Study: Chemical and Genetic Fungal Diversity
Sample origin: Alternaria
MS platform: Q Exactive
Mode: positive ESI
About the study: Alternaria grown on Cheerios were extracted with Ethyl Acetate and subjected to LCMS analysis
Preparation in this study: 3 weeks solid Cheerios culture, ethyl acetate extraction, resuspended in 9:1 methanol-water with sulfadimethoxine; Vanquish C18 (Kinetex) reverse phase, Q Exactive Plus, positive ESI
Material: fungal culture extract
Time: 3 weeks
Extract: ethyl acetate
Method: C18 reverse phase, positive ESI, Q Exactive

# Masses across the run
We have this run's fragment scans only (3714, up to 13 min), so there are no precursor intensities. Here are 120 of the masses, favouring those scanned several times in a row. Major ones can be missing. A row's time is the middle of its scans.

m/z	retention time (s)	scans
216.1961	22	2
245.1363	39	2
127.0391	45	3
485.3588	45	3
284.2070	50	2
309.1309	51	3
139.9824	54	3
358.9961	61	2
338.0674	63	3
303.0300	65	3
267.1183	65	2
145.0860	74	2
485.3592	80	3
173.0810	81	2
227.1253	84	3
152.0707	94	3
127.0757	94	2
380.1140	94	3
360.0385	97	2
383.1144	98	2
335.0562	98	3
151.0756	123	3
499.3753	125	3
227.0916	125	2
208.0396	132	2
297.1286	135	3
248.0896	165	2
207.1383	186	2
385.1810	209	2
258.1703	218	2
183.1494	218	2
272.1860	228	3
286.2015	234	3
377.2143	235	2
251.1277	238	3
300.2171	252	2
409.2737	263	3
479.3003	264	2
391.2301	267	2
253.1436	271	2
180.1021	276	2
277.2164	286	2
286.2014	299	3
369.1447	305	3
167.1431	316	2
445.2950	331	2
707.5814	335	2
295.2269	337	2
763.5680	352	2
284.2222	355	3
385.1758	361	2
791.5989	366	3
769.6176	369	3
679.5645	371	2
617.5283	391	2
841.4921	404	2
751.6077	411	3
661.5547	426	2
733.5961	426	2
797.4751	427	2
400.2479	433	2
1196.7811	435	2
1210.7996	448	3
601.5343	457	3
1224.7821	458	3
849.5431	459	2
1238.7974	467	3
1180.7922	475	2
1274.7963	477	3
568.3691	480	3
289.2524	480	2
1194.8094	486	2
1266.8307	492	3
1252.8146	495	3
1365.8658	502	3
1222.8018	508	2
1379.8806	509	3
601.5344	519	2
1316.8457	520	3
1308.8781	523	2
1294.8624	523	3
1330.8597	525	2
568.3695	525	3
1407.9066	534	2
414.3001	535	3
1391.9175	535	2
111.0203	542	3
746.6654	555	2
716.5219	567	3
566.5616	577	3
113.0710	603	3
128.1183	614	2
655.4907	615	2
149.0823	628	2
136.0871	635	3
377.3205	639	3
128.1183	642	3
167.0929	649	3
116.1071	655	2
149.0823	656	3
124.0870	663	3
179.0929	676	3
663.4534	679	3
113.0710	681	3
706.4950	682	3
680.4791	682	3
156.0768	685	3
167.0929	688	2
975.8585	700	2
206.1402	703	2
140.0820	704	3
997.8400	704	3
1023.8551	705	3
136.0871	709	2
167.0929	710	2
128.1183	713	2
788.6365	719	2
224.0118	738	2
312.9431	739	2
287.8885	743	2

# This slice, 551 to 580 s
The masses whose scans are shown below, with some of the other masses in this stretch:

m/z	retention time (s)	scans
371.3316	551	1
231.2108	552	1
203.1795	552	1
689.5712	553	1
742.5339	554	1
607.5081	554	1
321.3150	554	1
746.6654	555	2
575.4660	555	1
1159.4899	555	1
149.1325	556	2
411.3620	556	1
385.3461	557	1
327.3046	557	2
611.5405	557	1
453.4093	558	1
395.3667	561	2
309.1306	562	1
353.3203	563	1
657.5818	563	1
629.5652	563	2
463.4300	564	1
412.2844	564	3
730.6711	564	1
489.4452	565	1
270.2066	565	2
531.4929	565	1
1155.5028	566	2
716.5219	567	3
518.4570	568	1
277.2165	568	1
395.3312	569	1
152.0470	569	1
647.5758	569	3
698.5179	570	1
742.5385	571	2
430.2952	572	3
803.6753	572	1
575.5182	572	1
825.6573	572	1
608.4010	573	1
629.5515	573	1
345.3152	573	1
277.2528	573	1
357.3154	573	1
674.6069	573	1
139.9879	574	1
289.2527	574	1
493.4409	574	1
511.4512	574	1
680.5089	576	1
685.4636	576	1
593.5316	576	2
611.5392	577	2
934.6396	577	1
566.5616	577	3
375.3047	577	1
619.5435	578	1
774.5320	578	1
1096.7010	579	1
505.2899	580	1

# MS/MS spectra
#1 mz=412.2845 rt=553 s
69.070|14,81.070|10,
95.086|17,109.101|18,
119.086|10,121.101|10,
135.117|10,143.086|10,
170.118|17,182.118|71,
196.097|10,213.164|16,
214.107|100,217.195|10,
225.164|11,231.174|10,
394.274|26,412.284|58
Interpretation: Composition C26H38NO3+; not identified further. Estimated probability 0.99. Likely class: Prenol lipids.
Peak assignments:
  412.284: C26H38NO3+ precursor
  394.274: C26H36NO2+ (loss of H2O)
  231.174: C16H23O+
  225.164: C17H21+
  217.195: C16H25+
  213.164: C16H21+
  196.097: C10H14NO3+
  182.118: C10H16NO2+
  170.118: C9H16NO2+
  143.086: C11H11+
  119.086: C9H11+
  109.101: C8H13+
  95.086: C7H11+
  81.070: C6H9+
  69.070: C5H9+

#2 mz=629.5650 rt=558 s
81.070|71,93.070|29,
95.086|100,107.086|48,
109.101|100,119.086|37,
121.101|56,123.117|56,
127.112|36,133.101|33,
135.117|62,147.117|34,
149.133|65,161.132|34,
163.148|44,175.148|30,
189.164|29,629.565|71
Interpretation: Candidate ion formulas, none certain: C45H73O+ 0.84. If right, neutral C45H72O, [M+H]+. Assuming C45H73O+: fragment formulas: 189.164 C14H21+, 175.148 C13H19+, 163.148 C12H19+, 161.132 C12H17+, 149.133 C11H17+, 127.112 C8H15O+, 119.086 C9H11+, 109.101 C8H13+, 107.086 C8H11+, 95.086 C7H11+, 93.070 C7H9+, 81.070 C6H9+.

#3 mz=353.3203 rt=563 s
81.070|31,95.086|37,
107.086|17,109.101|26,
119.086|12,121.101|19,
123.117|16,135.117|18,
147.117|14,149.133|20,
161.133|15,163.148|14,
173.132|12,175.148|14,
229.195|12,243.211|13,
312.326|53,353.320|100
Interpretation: Best ion formula, uncertain: C26H41+. Estimated probability 0.78.
Peak assignments:
  353.320: C26H41+ precursor
  243.211: C18H27+
  229.195: C17H25+
  175.148: C13H19+
  173.132: C13H17+
  163.148: C12H19+
  161.133: C12H17+
  149.133: C11H17+
  119.086: C9H11+
  109.101: C8H13+
  107.086: C8H11+
  95.086: C7H11+
  81.070: C6H9+

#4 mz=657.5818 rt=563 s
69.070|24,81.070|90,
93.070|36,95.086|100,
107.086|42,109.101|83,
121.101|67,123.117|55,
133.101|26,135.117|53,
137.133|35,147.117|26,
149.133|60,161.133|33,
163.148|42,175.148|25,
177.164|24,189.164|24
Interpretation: Candidate ion formulas, none certain: C43H77O4+ 0.88. If right, neutral C43H76O4, [M+H]+. Assuming C43H77O4+: fragments: 189.164 C14H21+, 177.164 C13H21+, 175.148 C13H19+, 163.148 C12H19+, 161.133 C12H17+, 149.133 C11H17+, 137.133 C10H17+, 109.101 C8H13+, 107.086 C8H11+, 95.086 C7H11+, 93.070 C7H9+, 81.070 C6H9+, 69.070 C5H9+.

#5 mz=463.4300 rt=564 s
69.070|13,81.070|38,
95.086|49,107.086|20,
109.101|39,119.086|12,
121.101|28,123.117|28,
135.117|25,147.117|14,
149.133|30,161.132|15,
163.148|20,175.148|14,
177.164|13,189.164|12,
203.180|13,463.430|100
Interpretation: Candidate ion formulas, none certain: C34H55+ 0.85. Assuming C34H55+: assigned ions: 203.180 C15H23+, 189.164 C14H21+, 177.164 C13H21+, 175.148 C13H19+, 163.148 C12H19+, 161.132 C12H17+, 149.133 C11H17+, 119.086 C9H11+, 109.101 C8H13+, 107.086 C8H11+, 95.086 C7H11+, 81.070 C6H9+, 69.070 C5H9+.

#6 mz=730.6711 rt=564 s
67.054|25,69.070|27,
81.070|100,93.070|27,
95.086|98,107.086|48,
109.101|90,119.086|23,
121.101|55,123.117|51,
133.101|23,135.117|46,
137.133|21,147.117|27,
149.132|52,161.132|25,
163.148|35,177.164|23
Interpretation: Best ion formula, uncertain: C47H88NO4+. Estimated probability 0.63.
Peak assignments:
  177.164: C13H21+
  163.148: C12H19+
  161.132: C12H17+
  149.132: C11H17+
  137.133: C10H17+
  119.086: C9H11+
  109.101: C8H13+
  107.086: C8H11+
  95.086: C7H11+
  93.070: C7H9+
  81.070: C6H9+
  69.070: C5H9+
  67.054: C5H7+

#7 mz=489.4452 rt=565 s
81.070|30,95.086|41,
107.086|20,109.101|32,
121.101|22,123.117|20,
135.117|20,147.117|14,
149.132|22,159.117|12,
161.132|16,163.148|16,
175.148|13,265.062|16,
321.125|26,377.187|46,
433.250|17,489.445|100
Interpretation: Small ions: 163.148 C12H19+, 161.132 C12H17+, 159.117 C12H15+, 149.132 C11H17+, 109.101 C8H13+, 107.086 C8H11+, 95.086 C7H11+, 81.070 C6H9+.

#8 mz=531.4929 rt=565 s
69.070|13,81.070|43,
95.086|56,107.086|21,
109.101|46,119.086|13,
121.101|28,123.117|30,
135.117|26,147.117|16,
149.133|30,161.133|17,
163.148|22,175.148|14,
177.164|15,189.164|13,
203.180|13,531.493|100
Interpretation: Candidate ion formulas, none certain: C39H63+ 0.83. Assuming C39H63+: peaks explained: 203.180 C15H23+, 189.164 C14H21+, 177.164 C13H21+, 175.148 C13H19+, 163.148 C12H19+, 161.133 C12H17+, 149.133 C11H17+, 119.086 C9H11+, 109.101 C8H13+, 107.086 C8H11+, 95.086 C7H11+, 81.070 C6H9+, 69.070 C5H9+.

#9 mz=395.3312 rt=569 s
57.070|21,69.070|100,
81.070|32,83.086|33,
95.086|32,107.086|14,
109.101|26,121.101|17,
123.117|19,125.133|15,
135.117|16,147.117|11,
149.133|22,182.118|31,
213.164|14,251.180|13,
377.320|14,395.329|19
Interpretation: Composition C28H43O+; not identified further. Estimated probability 1.00. Likely class: Steroids and steroid derivatives.
Peak assignments:
  395.329: C28H43O+ precursor
  377.320: C28H41+ (loss of H2O)
  251.180: C19H23+
  213.164: C16H21+
  149.133: C11H17+
  125.133: C9H17+
  109.101: C8H13+
  107.086: C8H11+
  95.086: C7H11+
  83.086: C6H11+
  81.070: C6H9+
  69.070: C5H9+
  57.070: C4H9+
Chance of each structure:
  0.11 Cerevisterol, CC(C)C(C)C=CC(C)C1CCC2C3=CC(O)C4(O)CC(O)CCC4(C)C3CCC21C as [M+H-2H2O]+
  0.10 CC(C)=C(C)C=CC(C)C1CCC2C3=CC=C4CC(O)CCC4(C)C3CCC21C as [M+H]+
  0.08 CC(C)=C(C)C=CC(C)C1CCC2C3=CC=C4CCCC(O)C4(C)C3CCC21C as [M+H]+
  0.71 none of these

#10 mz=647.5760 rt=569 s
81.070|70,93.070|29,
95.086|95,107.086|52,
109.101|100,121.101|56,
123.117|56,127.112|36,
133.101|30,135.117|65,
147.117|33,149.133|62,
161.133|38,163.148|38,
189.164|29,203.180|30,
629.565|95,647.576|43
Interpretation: Precursor ion composition C45H75O2+; no structure assigned.
Peak assignments:
  647.576: C45H75O2+ precursor
  629.565: C45H73O+ (loss of H2O)
  203.180: C15H23+
  189.164: C14H21+
  163.148: C12H19+
  161.133: C12H17+
  149.133: C11H17+
  127.112: C8H15O+
  109.101: C8H13+
  107.086: C8H11+
  95.086: C7H11+
  93.070: C7H9+
  81.070: C6H9+

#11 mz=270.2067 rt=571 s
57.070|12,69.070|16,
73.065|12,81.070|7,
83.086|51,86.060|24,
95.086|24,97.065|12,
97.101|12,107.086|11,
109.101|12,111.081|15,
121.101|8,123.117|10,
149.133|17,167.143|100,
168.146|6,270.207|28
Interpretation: Composition C15H28NO3+; not identified further. Estimated probability 0.96.
Peak assignments:
  270.207: C15H28NO3+ precursor
  167.143: C11H19O+
  149.133: C11H17+
  111.081: C7H11O+
  109.101: C8H13+
  107.086: C8H11+
  97.101: C7H13+
  97.065: C6H9O+
  95.086: C7H11+
  86.060: C4H8NO+
  83.086: C6H11+
  81.070: C6H9+
  73.065: C4H9O+
  69.070: C5H9+
  57.070: C4H9+

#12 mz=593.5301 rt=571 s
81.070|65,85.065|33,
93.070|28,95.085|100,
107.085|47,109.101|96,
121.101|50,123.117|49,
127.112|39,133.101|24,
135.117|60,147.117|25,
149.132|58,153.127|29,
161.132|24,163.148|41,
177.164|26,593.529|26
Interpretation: Best ion formula, uncertain: C41H69O2+. Estimated probability 0.53.
Peak assignments:
  593.529: C41H69O2+ precursor
  177.164: C13H21+
  163.148: C12H19+
  161.132: C12H17+
  153.127: C10H17O+
  149.132: C11H17+
  127.112: C8H15O+
  109.101: C8H13+
  107.085: C8H11+
  95.085: C7H11+
  93.070: C7H9+
  85.065: C5H9O+
  81.070: C6H9+

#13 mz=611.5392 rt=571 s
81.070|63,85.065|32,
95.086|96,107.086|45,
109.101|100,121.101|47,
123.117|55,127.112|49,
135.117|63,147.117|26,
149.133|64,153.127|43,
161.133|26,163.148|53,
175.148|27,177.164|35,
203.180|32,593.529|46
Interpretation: Level 4: C41H70O3 | [M+H]+.
Peak assignments:
  593.529: C41H69O2+ (loss of H2O)
  203.180: C15H23+
  177.164: C13H21+
  175.148: C13H19+
  163.148: C12H19+
  161.133: C12H17+
  153.127: C10H17O+
  149.133: C11H17+
  127.112: C8H15O+
  109.101: C8H13+
  107.086: C8H11+
  95.086: C7H11+
  85.065: C5H9O+
  81.070: C6H9+

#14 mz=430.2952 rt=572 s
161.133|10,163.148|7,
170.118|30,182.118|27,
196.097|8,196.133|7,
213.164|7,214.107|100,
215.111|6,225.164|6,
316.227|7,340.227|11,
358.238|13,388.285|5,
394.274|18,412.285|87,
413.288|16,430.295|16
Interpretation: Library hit: CCC(C)c1c(O)c(C(=O)C2C3C(C)CC(C)CC3C=CC2C2(C)OC2C)c(O)n1C; C26H39NO4; [M+H]+.
Peak assignments:
  430.295: C26H40NO4+ precursor
  412.285: C26H38NO3+ (loss of H2O)
  394.274: C26H36NO2+ (loss of 2 H2O)
  388.285: C24H38NO3+ (loss of C2H2O)
  358.238: C22H32NO3+ (*C1C=CC2CC(C)CC(C)C2C1C(=O)c1c(O)c(C(C)CC)n(C)c1O)
  340.227: C22H30NO2+ (loss of C4H10O2)
  316.227: C20H30NO2+
  225.164: C17H21+
  214.107: C10H16NO4+
  213.164: C16H21+
  196.133: C11H18NO2+
  196.097: C10H14NO3+ (*C(=O)c1c(O)c(C(C)CC)n(C)c1O)
  182.118: C10H16NO2+
  170.118: C9H16NO2+ (*c1c(O)c(C(C)CC)n(C)c1O)
  163.148: C12H19+
  161.133: C12H17+

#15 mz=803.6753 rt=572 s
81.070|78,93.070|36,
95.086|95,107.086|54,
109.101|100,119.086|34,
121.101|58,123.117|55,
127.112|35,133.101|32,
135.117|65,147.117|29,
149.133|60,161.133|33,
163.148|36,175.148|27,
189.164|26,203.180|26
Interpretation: Small ions: 163.148 C12H19+, 161.133 C12H17+, 149.133 C11H17+, 127.112 C8H15O+, 119.086 C9H11+, 109.101 C8H13+, 107.086 C8H11+, 95.086 C7H11+, 93.070 C7H9+, 81.070 C6H9+.

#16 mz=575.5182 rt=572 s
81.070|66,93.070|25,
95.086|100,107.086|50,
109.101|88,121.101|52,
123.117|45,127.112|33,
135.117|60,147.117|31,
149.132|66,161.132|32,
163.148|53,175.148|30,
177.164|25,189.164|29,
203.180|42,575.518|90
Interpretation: Appears at about the same time as scan 13, and together they fit one molecule, C41H70O3, as [M+H]+ there and [M+H-2H2O]+ here. The ion is then C41H67O+.
Peak assignments:
  575.518: C41H67O+ precursor
  203.180: C15H23+
  189.164: C14H21+
  177.164: C13H21+
  175.148: C13H19+
  163.148: C12H19+
  161.132: C12H17+
  149.132: C11H17+
  127.112: C8H15O+
  109.101: C8H13+
  107.086: C8H11+
  95.086: C7H11+
  93.070: C7H9+
  81.070: C6H9+

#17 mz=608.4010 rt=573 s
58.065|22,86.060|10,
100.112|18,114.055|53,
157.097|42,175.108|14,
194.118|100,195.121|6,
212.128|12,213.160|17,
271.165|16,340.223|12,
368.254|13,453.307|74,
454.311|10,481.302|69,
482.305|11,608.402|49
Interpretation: Likely formula C31H53N5O7 ([M+H]+, ion C31H54N5O7+). Estimated probability 1.00. Likely class: Peptidomimetics.
Peak assignments:
  608.402: C31H54N5O7+ precursor
  481.302: C24H41N4O6+
  453.307: C23H41N4O5+
  368.254: C19H34N3O4+
  340.223: C17H30N3O4+
  271.165: C13H23N2O4+
  213.160: C11H21N2O2+
  212.128: C11H18NO3+
  194.118: C11H16NO2+
  175.108: C7H15N2O3+
  157.097: C7H13N2O2+
  114.055: C5H8NO2+
  100.112: C6H14N+
  86.060: C4H8NO+
  58.065: C3H8N+
Chance of each structure for C31H53N5O7 [M+H]+:
  0.07 CCC(C)C1NC(=O)C2CCCN2C(=O)C(C(C)CC)OC(=O)CCNC(=O)C(C)N(C)C(=O)C(C(C)CC)N(C)C1=O
  0.06 CCC(C)C1N=C(O)C2CCCN2C(=O)C(CC(C)C)OC(=O)CCN=C(O)C(C)N(C)C(=O)C(C(C)CC)N(C)C1=O
  0.87 none of these

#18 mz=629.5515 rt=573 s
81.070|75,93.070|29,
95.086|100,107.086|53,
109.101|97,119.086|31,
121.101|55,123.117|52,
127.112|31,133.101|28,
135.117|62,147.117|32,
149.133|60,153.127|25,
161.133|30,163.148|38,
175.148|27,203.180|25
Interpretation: Candidate ion formulas, none certain: C41H73O4+ 0.81. If right, neutral C41H72O4, [M+H]+. Assuming C41H73O4+: peaks explained: 203.180 C15H23+, 175.148 C13H19+, 163.148 C12H19+, 161.133 C12H17+, 153.127 C10H17O+, 149.133 C11H17+, 127.112 C8H15O+, 119.086 C9H11+, 109.101 C8H13+, 107.086 C8H11+, 95.086 C7H11+, 93.070 C7H9+, 81.070 C6H9+.

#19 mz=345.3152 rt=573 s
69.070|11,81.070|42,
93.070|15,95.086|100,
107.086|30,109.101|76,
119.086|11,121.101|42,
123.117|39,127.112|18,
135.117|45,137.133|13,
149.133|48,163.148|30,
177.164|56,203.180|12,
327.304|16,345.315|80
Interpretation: Composition C24H41O+; not identified further. Estimated probability 0.97.
Peak assignments:
  345.315: C24H41O+ precursor
  327.304: C24H39+ (loss of H2O)
  203.180: C15H23+
  177.164: C13H21+
  163.148: C12H19+
  149.133: C11H17+
  137.133: C10H17+
  127.112: C8H15O+
  119.086: C9H11+
  109.101: C8H13+
  107.086: C8H11+
  95.086: C7H11+
  93.070: C7H9+
  81.070: C6H9+
  69.070: C5H9+

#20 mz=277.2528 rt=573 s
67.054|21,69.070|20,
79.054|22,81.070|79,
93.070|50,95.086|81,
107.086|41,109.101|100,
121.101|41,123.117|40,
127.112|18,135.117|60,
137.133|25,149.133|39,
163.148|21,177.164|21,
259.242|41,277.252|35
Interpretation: Composition C19H33O+; not identified further. Estimated probability 1.00.
Peak assignments:
  277.252: C19H33O+ precursor
  259.242: C19H31+ (loss of H2O)
  177.164: C13H21+
  163.148: C12H19+
  149.133: C11H17+
  137.133: C10H17+
  127.112: C8H15O+
  109.101: C8H13+
  107.086: C8H11+
  95.086: C7H11+
  93.070: C7H9+
  81.070: C6H9+
  79.054: C6H7+
  69.070: C5H9+
  67.054: C5H7+

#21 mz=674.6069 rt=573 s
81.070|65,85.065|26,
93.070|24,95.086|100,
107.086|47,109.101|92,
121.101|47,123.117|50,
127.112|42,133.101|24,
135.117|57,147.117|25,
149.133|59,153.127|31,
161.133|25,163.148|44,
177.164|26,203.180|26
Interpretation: Level 4: C43H76O4 | [M+NH4]+.
Peak assignments:
  203.180: C15H23+
  177.164: C13H21+
  163.148: C12H19+
  161.133: C12H17+
  153.127: C10H17O+
  149.133: C11H17+
  127.112: C8H15O+
  109.101: C8H13+
  107.086: C8H11+
  95.086: C7H11+
  93.070: C7H9+
  85.065: C5H9O+
  81.070: C6H9+

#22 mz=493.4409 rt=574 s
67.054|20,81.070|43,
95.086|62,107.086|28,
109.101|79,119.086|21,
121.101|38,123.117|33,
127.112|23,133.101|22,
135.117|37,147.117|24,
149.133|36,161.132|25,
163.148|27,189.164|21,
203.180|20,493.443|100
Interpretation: Level 3: related to the [M+H-2H2O]+ ion of Protopanaxadiol, CC(C)=CCCC(C)(O)C1CCC2(C)C1C(O)CC1C3(C)CCC(O)C(C)(C)C3CCC12C, with +C5H8 (+68.0626 Da). Ion formula C35H57O+. The formula is firmer than the structure.
Peak assignments:
  493.443: C35H57O+ precursor
  203.180: C15H23+
  189.164: C14H21+
  163.148: C12H19+
  161.132: C12H17+
  149.133: C11H17+
  119.086: C9H11+
  109.101: C8H13+
  107.086: C8H11+
  95.086: C7H11+
  81.070: C6H9+
  67.054: C5H7+

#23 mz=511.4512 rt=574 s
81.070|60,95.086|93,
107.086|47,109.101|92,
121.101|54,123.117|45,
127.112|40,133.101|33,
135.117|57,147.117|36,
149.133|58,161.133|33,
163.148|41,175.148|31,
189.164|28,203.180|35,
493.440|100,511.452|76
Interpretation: Level 3: related to the [M+H-H2O]+ ion of Panaxadiol, CC1(C)CCCC(C)(C2CCC3(C)C2C(O)CC2C4(C)CCC(O)C(C)(C)C4CCC23C)O1, with +C5H8 (+68.0626 Da). Ion formula C35H59O2+. Treat the relationship as a lead only.
Peak assignments:
  511.452: C35H59O2+ precursor
  493.440: C35H57O+ (loss of H2O)
  203.180: C15H23+
  189.164: C14H21+
  175.148: C13H19+
  163.148: C12H19+
  161.133: C12H17+
  149.133: C11H17+
  127.112: C8H15O+
  109.101: C8H13+
  107.086: C8H11+
  95.086: C7H11+
  81.070: C6H9+

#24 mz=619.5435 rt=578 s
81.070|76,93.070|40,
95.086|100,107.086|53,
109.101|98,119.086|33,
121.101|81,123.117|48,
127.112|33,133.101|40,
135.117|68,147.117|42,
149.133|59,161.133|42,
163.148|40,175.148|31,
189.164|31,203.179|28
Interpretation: Best ion formula, uncertain: C38H71N2O4+. Another ion of the same compound would help confirm this. Estimated probability 0.59.
Peak assignments:
  203.179: C15H23+
  189.164: C14H21+
  175.148: C13H19+
  163.148: C12H19+
  161.133: C12H17+
  149.133: C11H17+
  127.112: C8H15O+
  119.086: C9H11+
  109.101: C8H13+
  107.086: C8H11+
  95.086: C7H11+
  93.070: C7H9+
  81.070: C6H9+

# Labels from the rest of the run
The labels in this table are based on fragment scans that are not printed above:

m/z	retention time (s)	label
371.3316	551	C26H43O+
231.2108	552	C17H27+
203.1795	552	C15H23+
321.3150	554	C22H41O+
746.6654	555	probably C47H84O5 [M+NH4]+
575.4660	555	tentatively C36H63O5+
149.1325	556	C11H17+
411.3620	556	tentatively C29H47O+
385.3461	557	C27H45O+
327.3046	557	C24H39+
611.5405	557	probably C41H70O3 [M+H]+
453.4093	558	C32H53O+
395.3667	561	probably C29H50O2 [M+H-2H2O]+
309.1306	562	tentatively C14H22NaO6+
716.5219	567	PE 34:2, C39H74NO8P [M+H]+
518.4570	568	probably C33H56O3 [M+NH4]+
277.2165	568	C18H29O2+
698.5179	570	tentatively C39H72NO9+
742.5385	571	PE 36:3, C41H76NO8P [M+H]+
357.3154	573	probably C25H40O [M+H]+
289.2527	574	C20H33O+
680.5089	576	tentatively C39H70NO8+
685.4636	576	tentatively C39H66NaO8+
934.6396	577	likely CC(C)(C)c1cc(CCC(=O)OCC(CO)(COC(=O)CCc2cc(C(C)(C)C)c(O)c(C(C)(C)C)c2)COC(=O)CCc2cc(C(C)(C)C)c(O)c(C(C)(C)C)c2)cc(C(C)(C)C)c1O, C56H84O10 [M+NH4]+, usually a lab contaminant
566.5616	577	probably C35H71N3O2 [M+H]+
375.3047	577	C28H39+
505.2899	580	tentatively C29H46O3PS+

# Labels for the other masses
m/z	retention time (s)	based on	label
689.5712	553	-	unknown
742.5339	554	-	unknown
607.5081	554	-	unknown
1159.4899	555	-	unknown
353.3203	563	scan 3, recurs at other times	tentatively C26H41+ (perhaps background, or a peak's tail)
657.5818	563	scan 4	unknown
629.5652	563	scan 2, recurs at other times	unknown (perhaps background, or a peak's tail)
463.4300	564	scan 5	unknown
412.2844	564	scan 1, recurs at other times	C26H38NO3+ (perhaps background, or a peak's tail)
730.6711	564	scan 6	tentatively C47H88NO4+
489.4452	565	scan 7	unknown
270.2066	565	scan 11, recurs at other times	C15H28NO3+ (perhaps background, or a peak's tail)
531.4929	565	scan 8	unknown
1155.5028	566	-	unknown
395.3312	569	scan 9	C28H43O+
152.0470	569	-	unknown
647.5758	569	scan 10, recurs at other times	C45H75O2+ (perhaps background, or a peak's tail)
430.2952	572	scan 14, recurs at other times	putatively CCC(C)c1c(O)c(C(=O)C2C3C(C)CC(C)CC3C=CC2C2(C)OC2C)c(O)n1C, C26H39NO4 [M+H]+ (perhaps background, or a peak's tail)
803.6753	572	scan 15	unknown
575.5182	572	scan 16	tentatively C41H67O+
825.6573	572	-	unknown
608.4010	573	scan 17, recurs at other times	probably C31H53N5O7 [M+H]+ (perhaps background, or a peak's tail)
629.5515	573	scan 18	unknown
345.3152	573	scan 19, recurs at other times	C24H41O+ (perhaps background, or a peak's tail)
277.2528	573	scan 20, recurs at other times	C19H33O+ (perhaps background, or a peak's tail)
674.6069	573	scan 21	probably C43H76O4 [M+NH4]+
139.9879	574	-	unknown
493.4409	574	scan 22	C35H57O+
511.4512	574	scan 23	C35H59O2+
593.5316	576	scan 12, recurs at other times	tentatively C41H69O2+ (perhaps background, or a peak's tail)
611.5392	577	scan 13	probably C41H70O3 [M+H]+
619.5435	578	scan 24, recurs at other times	tentatively C38H71N2O4+ (perhaps background, or a peak's tail)
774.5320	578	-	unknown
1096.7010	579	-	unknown